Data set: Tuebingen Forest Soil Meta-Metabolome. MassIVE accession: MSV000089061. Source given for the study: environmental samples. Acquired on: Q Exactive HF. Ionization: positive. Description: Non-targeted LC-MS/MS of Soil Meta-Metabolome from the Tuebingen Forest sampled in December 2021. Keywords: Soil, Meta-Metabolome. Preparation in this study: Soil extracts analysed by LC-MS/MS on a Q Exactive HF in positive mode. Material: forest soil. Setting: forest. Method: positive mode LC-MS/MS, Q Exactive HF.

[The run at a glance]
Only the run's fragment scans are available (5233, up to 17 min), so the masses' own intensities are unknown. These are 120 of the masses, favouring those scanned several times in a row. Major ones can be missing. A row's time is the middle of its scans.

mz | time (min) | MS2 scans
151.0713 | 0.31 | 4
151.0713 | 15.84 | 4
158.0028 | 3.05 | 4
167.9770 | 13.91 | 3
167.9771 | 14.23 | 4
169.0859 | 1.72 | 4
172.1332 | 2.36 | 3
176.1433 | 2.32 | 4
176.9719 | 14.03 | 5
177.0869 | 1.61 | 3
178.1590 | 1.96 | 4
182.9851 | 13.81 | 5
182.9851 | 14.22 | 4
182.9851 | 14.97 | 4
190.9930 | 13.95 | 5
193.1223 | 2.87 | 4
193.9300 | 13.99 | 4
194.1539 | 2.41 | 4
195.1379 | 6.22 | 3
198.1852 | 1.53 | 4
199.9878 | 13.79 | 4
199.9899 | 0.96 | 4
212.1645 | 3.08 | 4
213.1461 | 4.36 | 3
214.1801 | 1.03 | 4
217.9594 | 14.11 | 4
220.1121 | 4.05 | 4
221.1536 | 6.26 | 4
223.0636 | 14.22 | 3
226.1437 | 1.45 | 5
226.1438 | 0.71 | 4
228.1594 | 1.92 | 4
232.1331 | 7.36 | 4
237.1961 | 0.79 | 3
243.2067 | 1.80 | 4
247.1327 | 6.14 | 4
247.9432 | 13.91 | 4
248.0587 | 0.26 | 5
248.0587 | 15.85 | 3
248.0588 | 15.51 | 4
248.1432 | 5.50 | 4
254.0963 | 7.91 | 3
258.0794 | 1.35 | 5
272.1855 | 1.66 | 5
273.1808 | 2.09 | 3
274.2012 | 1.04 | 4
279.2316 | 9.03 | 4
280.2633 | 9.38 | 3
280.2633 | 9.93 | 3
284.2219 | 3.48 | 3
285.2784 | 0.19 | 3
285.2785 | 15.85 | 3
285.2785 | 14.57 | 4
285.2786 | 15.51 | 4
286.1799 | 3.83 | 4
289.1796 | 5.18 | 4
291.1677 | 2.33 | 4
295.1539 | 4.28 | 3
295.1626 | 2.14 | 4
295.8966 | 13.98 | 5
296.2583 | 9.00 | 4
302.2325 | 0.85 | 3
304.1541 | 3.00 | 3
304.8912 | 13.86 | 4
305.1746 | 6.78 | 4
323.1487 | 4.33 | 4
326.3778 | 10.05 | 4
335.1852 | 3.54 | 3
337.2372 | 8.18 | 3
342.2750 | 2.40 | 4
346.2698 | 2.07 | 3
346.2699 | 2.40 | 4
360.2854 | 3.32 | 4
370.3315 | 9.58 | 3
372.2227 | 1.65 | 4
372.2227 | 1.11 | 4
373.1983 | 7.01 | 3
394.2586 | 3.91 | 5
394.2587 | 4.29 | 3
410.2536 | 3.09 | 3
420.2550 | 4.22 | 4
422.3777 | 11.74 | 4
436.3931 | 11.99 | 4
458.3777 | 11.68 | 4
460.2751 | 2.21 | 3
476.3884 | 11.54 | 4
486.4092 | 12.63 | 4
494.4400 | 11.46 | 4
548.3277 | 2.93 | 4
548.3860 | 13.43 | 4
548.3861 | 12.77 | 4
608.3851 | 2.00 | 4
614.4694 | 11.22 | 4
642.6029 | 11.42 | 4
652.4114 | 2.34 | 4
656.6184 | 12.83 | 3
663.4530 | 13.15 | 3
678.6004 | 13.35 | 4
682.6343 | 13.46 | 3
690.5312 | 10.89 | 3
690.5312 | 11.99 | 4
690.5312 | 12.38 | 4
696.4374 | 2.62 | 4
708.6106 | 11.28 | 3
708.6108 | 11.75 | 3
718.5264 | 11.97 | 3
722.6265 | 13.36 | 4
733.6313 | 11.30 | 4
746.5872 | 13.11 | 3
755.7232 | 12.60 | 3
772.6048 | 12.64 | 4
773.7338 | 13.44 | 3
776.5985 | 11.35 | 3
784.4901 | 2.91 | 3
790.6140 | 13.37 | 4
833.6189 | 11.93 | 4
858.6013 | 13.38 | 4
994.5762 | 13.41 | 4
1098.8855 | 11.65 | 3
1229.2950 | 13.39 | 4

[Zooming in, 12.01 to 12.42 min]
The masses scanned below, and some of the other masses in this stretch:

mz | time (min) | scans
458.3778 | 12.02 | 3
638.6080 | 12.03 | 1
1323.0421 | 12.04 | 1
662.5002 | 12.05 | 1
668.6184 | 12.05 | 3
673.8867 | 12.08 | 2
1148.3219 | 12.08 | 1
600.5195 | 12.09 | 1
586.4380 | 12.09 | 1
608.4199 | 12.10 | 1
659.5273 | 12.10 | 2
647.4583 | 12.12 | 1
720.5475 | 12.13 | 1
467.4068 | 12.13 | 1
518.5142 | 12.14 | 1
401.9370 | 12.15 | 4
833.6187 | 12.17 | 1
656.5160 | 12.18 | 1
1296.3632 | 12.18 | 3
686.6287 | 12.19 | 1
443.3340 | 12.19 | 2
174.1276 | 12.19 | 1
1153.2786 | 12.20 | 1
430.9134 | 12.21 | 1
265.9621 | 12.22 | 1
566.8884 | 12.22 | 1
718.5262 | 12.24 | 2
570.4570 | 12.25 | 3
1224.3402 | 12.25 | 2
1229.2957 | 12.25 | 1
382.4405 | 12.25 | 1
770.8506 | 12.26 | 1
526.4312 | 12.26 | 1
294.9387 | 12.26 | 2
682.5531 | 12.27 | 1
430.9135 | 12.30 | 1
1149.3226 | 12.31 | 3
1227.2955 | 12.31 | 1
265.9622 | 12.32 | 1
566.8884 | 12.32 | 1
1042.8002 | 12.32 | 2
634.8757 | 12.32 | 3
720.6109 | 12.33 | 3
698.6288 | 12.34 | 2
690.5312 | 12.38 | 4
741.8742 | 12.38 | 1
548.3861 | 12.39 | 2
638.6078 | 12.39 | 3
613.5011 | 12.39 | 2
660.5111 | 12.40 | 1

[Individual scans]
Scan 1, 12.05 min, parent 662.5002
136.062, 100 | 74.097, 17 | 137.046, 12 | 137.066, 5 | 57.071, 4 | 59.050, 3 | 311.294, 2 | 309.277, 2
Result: Fragment formulas: 136.062 C5H6N5+, 74.097 C4H12N+. Tentatively adenosylhopane, CC(CCC1OC(n2cnc3c(N)ncnc32)C(O)C1O)C1CCC2(C)C1CCC1(C)C2CCC2C3(C)CCCC(C)(C)C3CCC21C or a related isomer (C40H63N5O3, [M+H]+). (p = 0.52).
Possible structures for C40H63N5O3 [M+H]+ (probability): adenosylhopane, CC(CCC1OC(n2cnc3c(N)ncnc32)C(O)C1O)C1CCC2(C)C1CCC1(C)C2CCC2C3(C)CCCC(C)(C)C3CCC21C, p=0.19; CC(CCC1OC(n2cnc3c(N)ncnc32)C(O)C1O)C1CC2CCC3(C)C(CCC4C5(C)CCCC(C)(C)C5CCC43C)C2(C)C1, p=0.03; something else, p=0.78

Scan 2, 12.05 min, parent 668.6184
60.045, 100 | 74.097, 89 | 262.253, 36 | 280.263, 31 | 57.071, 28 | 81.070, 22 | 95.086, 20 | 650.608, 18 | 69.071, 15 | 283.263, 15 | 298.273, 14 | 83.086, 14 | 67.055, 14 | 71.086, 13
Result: Assigned ions: 262.253 C18H32N+, 74.097 C4H12N+, 60.045 C2H6NO+. C41H82NO5+; most likely C41H81NO5 as [M+H]+. No structure assigned. (p = 0.84)

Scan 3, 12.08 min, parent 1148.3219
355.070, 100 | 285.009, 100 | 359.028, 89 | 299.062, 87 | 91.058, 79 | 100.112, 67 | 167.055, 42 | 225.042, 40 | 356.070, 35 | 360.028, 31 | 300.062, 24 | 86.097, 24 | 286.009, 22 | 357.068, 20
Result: Likely siloxane background ion. (p = 0.95)

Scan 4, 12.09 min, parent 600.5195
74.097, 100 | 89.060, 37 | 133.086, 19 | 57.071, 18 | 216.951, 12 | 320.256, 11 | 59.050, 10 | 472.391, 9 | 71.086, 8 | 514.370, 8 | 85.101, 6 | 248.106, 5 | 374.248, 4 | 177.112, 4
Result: Fragment formulas: 59.050 C3H7O+, 57.071 C4H9+. Ion formula probably C35H70NO6+. (p = 0.55)

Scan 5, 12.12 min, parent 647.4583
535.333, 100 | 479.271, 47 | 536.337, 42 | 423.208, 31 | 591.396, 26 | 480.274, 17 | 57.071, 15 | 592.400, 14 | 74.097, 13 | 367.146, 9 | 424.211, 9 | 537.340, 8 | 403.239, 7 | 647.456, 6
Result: Losses from the precursor: C4H8 to 591.396. Small ions: 74.097 C4H12N+.

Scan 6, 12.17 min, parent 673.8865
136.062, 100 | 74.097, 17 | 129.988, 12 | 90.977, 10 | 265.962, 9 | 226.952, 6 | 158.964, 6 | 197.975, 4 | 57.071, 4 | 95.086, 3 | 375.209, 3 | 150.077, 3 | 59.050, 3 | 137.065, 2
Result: Likely inorganic or metal-containing ion. A better scan would help confirm this. (p = 0.78)

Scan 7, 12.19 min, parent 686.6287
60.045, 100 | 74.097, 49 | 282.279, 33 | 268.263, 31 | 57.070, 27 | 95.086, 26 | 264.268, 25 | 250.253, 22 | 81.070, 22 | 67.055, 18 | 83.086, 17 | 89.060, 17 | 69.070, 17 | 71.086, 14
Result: Assigned ions: 282.279 C18H36NO+, 74.097 C4H12N+, 60.045 C2H6NO+. Tentatively the lipid Cer 41:0;O5 (C41H83NO6, [M+H]+). (p = 0.51)

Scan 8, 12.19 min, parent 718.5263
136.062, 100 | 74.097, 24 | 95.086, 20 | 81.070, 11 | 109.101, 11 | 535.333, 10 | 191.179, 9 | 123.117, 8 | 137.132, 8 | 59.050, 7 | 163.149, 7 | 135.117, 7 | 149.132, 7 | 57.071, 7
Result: Assigned ions: 191.179 C14H23+, 136.062 C5H6N5+, 109.101 C8H13+, 95.086 C7H11+, 81.070 C6H9+, 74.097 C4H12N+. Ion formula probably C43H68N5O4+. (p = 0.65)

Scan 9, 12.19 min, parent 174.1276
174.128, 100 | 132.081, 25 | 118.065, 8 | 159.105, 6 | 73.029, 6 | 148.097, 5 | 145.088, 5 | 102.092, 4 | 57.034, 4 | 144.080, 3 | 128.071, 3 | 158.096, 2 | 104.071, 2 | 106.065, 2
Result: Tentatively 2,2,4-Trimethyl-1,2-dihydroquinoline, CC1=CC(C)(C)Nc2ccccc21 or a related isomer (C12H15N, [M+H]+). A better scan would help confirm this. (p = 0.55).
Possible structures for C12H15N [M+H]+ (probability): 2,2,4-Trimethyl-1,2-dihydroquinoline, CC1=CC(C)(C)Nc2ccccc21, p=0.35; something else, p=0.65

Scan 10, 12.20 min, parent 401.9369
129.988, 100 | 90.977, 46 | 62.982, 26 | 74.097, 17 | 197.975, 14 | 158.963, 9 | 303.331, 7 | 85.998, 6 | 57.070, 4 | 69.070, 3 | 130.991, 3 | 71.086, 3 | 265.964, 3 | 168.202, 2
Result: Likely inorganic or metal-containing ion. (p = 0.80)

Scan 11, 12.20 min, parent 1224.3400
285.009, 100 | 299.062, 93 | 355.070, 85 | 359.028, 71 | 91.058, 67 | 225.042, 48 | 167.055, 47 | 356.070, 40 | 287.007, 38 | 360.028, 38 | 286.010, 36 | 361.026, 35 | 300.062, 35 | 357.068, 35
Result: Likely siloxane background ion. (p = 0.95)

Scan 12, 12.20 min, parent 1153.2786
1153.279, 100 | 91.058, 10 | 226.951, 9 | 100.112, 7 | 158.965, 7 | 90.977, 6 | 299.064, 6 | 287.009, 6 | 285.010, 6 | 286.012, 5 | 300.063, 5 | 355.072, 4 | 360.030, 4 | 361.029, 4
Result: Small ions: 100.112 C6H14N+.

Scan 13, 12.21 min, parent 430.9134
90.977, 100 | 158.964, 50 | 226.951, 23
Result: Likely salt cluster ion. (p = 0.84)

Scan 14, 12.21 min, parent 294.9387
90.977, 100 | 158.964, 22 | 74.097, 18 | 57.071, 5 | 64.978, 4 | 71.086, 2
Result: Likely salt cluster ion. (p = 0.80)

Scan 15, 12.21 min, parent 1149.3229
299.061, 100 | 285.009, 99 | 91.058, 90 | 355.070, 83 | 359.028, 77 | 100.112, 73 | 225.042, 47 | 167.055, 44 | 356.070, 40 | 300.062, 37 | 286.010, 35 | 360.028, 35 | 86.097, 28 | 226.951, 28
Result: Likely siloxane background ion. (p = 0.95)

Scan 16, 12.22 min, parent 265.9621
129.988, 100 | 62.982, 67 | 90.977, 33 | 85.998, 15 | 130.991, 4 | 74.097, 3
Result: Likely inorganic or metal-containing ion. (p = 0.80)

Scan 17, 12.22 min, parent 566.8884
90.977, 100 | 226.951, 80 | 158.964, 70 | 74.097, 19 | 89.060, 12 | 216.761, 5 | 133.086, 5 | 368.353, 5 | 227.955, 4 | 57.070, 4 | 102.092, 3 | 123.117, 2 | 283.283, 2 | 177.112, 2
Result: Likely salt cluster ion. (p = 0.80)

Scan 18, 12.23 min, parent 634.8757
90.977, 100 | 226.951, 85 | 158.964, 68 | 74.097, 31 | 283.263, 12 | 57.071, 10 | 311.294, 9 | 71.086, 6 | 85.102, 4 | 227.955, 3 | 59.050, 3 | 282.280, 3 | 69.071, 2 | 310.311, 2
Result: Likely salt cluster ion. A better scan would help confirm this. (p = 0.78)

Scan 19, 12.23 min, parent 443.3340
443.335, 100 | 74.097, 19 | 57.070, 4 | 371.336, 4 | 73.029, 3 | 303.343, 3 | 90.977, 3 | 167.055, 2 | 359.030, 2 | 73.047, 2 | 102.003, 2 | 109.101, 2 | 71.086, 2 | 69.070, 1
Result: Ion formula probably C23H48NaO6+. A better scan would help confirm this.

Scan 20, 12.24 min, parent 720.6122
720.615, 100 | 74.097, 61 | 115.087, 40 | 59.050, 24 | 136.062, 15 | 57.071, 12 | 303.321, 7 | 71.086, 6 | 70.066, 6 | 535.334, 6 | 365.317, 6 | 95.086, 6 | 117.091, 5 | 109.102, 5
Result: Ion formula probably C42H83NNaO6+. Another ion of the same compound would help confirm this. (p = 0.67)

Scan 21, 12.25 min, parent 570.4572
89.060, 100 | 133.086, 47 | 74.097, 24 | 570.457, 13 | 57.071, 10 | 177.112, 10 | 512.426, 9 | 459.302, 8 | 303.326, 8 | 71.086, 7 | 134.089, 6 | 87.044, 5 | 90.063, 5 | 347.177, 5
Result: Assigned ions: 89.060 C4H9O2+, 57.071 C4H9+. Ion formula probably C29H64NO9+. (p = 0.83)

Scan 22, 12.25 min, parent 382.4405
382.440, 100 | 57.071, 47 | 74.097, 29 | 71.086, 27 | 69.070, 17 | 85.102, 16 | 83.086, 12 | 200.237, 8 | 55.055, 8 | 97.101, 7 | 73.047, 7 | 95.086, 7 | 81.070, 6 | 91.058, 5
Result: Fragment formulas: 74.097 C4H12N+, 57.071 C4H9+. Composition C26H56N+; not identified further. (p = 0.99)

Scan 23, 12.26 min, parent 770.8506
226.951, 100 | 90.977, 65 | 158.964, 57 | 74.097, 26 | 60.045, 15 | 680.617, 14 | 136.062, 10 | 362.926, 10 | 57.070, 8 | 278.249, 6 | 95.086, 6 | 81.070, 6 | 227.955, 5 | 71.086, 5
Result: Small ions: 136.062 C5H6N5+, 95.086 C7H11+, 81.070 C6H9+, 74.097 C4H12N+, 71.086 C5H11+.

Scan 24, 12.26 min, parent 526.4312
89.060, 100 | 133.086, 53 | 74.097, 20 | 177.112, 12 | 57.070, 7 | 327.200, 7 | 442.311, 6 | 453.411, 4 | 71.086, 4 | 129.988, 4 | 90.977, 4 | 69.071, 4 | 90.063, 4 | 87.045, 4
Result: Assigned product ions: 71.086 C5H11+, 57.070 C4H9+. Ion formula probably C27H60NO8+. (p = 0.62).
Possible structures for C27H56O8 [M+NH4]+ (probability): CCCCCCCCCCCCCOCCOCCOCCOCCOCCOCCOCCO, p=0.24; CC(C)CCCCCCCCCCOCCOCCOCCOCCOCCOCCOCCO, p=0.03; CCCCCCCCCCCC(C)OCCOCCOCCOCCOCCOCCOCCO (in silico), p=0.03; something else, p=0.70

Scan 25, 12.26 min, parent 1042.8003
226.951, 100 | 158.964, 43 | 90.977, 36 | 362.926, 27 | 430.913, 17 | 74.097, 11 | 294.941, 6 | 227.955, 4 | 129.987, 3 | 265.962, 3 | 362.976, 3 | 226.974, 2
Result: Likely salt cluster ion. (p = 0.90)

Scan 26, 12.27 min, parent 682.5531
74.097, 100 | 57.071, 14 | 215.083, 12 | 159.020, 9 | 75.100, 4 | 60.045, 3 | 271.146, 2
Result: Candidate ion formulas, none certain: C40H77NO5P+ 0.50. Under C40H77NO5P+: fragment formulas: 74.097 C4H12N+, 57.071 C4H9+.

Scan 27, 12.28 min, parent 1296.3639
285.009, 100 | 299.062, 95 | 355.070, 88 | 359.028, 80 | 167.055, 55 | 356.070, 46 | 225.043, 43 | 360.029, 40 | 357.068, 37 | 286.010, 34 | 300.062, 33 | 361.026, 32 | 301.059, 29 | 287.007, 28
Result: Likely siloxane background ion. (p = 0.95)

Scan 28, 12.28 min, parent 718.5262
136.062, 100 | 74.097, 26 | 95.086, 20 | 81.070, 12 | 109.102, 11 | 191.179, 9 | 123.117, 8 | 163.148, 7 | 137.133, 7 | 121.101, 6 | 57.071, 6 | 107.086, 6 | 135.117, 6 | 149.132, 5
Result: Peaks explained: 136.062 C5H6N5+, 95.086 C7H11+, 74.097 C4H12N+. Ion formula probably C43H68N5O4+. (p = 0.65)

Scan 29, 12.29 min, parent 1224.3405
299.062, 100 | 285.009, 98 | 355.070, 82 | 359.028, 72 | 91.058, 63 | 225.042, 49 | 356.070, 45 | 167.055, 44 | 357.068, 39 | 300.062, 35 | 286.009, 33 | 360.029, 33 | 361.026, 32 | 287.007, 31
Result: Likely siloxane background ion. (p = 0.95)

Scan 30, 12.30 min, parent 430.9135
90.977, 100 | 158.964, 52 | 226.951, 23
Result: Likely salt cluster ion. (p = 0.84)

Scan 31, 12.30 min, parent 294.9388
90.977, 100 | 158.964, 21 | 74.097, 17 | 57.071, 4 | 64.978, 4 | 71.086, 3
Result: Likely salt cluster ion. (p = 0.80)

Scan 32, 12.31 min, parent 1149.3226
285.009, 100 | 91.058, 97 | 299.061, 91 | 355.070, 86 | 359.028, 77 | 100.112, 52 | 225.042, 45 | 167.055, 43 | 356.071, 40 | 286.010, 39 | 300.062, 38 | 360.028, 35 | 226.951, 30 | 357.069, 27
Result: Likely siloxane background ion. (p = 0.95)

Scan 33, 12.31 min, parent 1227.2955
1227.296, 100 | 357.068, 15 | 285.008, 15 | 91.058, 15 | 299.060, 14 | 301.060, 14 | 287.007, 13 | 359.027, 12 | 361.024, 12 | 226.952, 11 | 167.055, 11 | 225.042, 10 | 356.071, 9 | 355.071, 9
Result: Not annotated.

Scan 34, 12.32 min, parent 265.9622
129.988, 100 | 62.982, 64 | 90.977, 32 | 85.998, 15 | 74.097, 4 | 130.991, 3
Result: Likely inorganic or metal-containing ion. (p = 0.80)

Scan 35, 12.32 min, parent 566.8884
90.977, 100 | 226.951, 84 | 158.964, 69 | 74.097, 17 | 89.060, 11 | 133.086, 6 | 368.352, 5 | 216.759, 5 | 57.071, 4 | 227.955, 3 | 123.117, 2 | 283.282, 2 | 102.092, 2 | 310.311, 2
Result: Likely salt cluster ion. (p = 0.80)

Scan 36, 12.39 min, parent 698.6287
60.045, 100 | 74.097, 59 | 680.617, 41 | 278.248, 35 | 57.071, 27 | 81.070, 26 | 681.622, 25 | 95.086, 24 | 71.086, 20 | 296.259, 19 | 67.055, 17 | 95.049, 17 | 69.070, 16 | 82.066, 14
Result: Assigned product ions: 74.097 C4H12N+, 60.045 C2H6NO+. Tentatively the lipid Cer 42:1;O5 (C42H83NO6, [M+H]+). (p = 0.50)

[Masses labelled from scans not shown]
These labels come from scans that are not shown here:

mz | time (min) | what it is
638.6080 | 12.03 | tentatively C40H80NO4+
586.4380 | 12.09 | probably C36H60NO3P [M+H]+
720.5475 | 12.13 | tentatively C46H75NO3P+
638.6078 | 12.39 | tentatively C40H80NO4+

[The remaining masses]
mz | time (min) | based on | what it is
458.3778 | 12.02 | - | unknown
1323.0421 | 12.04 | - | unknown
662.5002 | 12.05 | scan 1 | tentatively adenosylhopane or an isomer, C40H63N5O3 [M+H]+
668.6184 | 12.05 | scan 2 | probably C41H81NO5 [M+H]+
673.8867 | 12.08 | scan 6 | probably an inorganic or metal-containing ion
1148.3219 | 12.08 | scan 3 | probably a siloxane background ion
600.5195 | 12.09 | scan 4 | tentatively C35H70NO6+
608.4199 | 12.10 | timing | probably [M+Na]+ of the molecule that gives 586.4380 (C36H60NO3P)
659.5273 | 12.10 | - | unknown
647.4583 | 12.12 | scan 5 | unknown
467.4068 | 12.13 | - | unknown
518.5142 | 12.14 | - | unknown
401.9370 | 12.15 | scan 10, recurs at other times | probably an inorganic or metal-containing ion (perhaps background, or a peak's tail)
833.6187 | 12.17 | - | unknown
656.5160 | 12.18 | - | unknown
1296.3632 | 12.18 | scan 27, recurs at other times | probably a siloxane background ion (perhaps background, or a peak's tail)
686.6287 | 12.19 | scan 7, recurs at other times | tentatively Cer 41:0;O5, C41H83NO6 [M+H]+ (perhaps background, or a peak's tail)
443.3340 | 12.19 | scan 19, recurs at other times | tentatively C23H48NaO6+ (perhaps background, or a peak's tail)
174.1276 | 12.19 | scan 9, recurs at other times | tentatively 2,2,4-Trimethyl-1,2-dihydroquinoline or an isomer, C12H15N [M+H]+, usually a lab contaminant (perhaps background, or a peak's tail)
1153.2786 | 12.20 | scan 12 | unknown
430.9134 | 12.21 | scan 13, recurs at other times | probably a salt cluster ion (perhaps background, or a peak's tail)
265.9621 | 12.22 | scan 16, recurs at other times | probably an inorganic or metal-containing ion (perhaps background, or a peak's tail)
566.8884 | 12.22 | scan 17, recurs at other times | probably a salt cluster ion (perhaps background, or a peak's tail)
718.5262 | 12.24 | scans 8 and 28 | tentatively C43H68N5O4+
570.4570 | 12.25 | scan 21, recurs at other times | tentatively C29H64NO9+ (perhaps background, or a peak's tail)
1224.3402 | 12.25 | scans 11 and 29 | probably a siloxane background ion
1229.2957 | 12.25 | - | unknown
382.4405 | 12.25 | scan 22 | C26H56N+
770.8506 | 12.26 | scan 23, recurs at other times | unknown (perhaps background, or a peak's tail)
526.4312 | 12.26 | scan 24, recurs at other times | tentatively C27H60NO8+ (perhaps background, or a peak's tail)
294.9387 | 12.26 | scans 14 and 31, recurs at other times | probably a salt cluster ion (perhaps background, or a peak's tail)
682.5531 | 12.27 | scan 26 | unknown
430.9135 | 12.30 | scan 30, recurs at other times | probably a salt cluster ion (perhaps background, or a peak's tail)
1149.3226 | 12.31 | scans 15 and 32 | probably a siloxane background ion
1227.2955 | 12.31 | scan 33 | unknown
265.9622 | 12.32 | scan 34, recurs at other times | probably an inorganic or metal-containing ion (perhaps background, or a peak's tail)
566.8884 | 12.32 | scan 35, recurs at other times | probably a salt cluster ion (perhaps background, or a peak's tail)
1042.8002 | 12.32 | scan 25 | probably a salt cluster ion
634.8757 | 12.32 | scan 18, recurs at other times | probably a salt cluster ion (perhaps background, or a peak's tail)
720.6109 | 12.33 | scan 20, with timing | probably [M+Na]+ of the molecule that gives 698.6288 (tentatively Cer 42:1;O5)
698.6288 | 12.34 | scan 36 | tentatively Cer 42:1;O5, C42H83NO6 [M+H]+
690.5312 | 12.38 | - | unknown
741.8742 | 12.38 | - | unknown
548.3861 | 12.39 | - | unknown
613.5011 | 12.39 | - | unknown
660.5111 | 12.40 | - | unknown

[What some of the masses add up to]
- At 12.09 min, 2 masses probably come from one molecule, C36H60NO3P: 586.4380 [M+H]+ and 608.4199 [M+Na]+.
- At 12.34 min, 2 masses probably come from one molecule, tentatively Cer 42:1;O5 (C42H83NO6): 698.6288 [M+H]+ and 720.6109 [M+Na]+.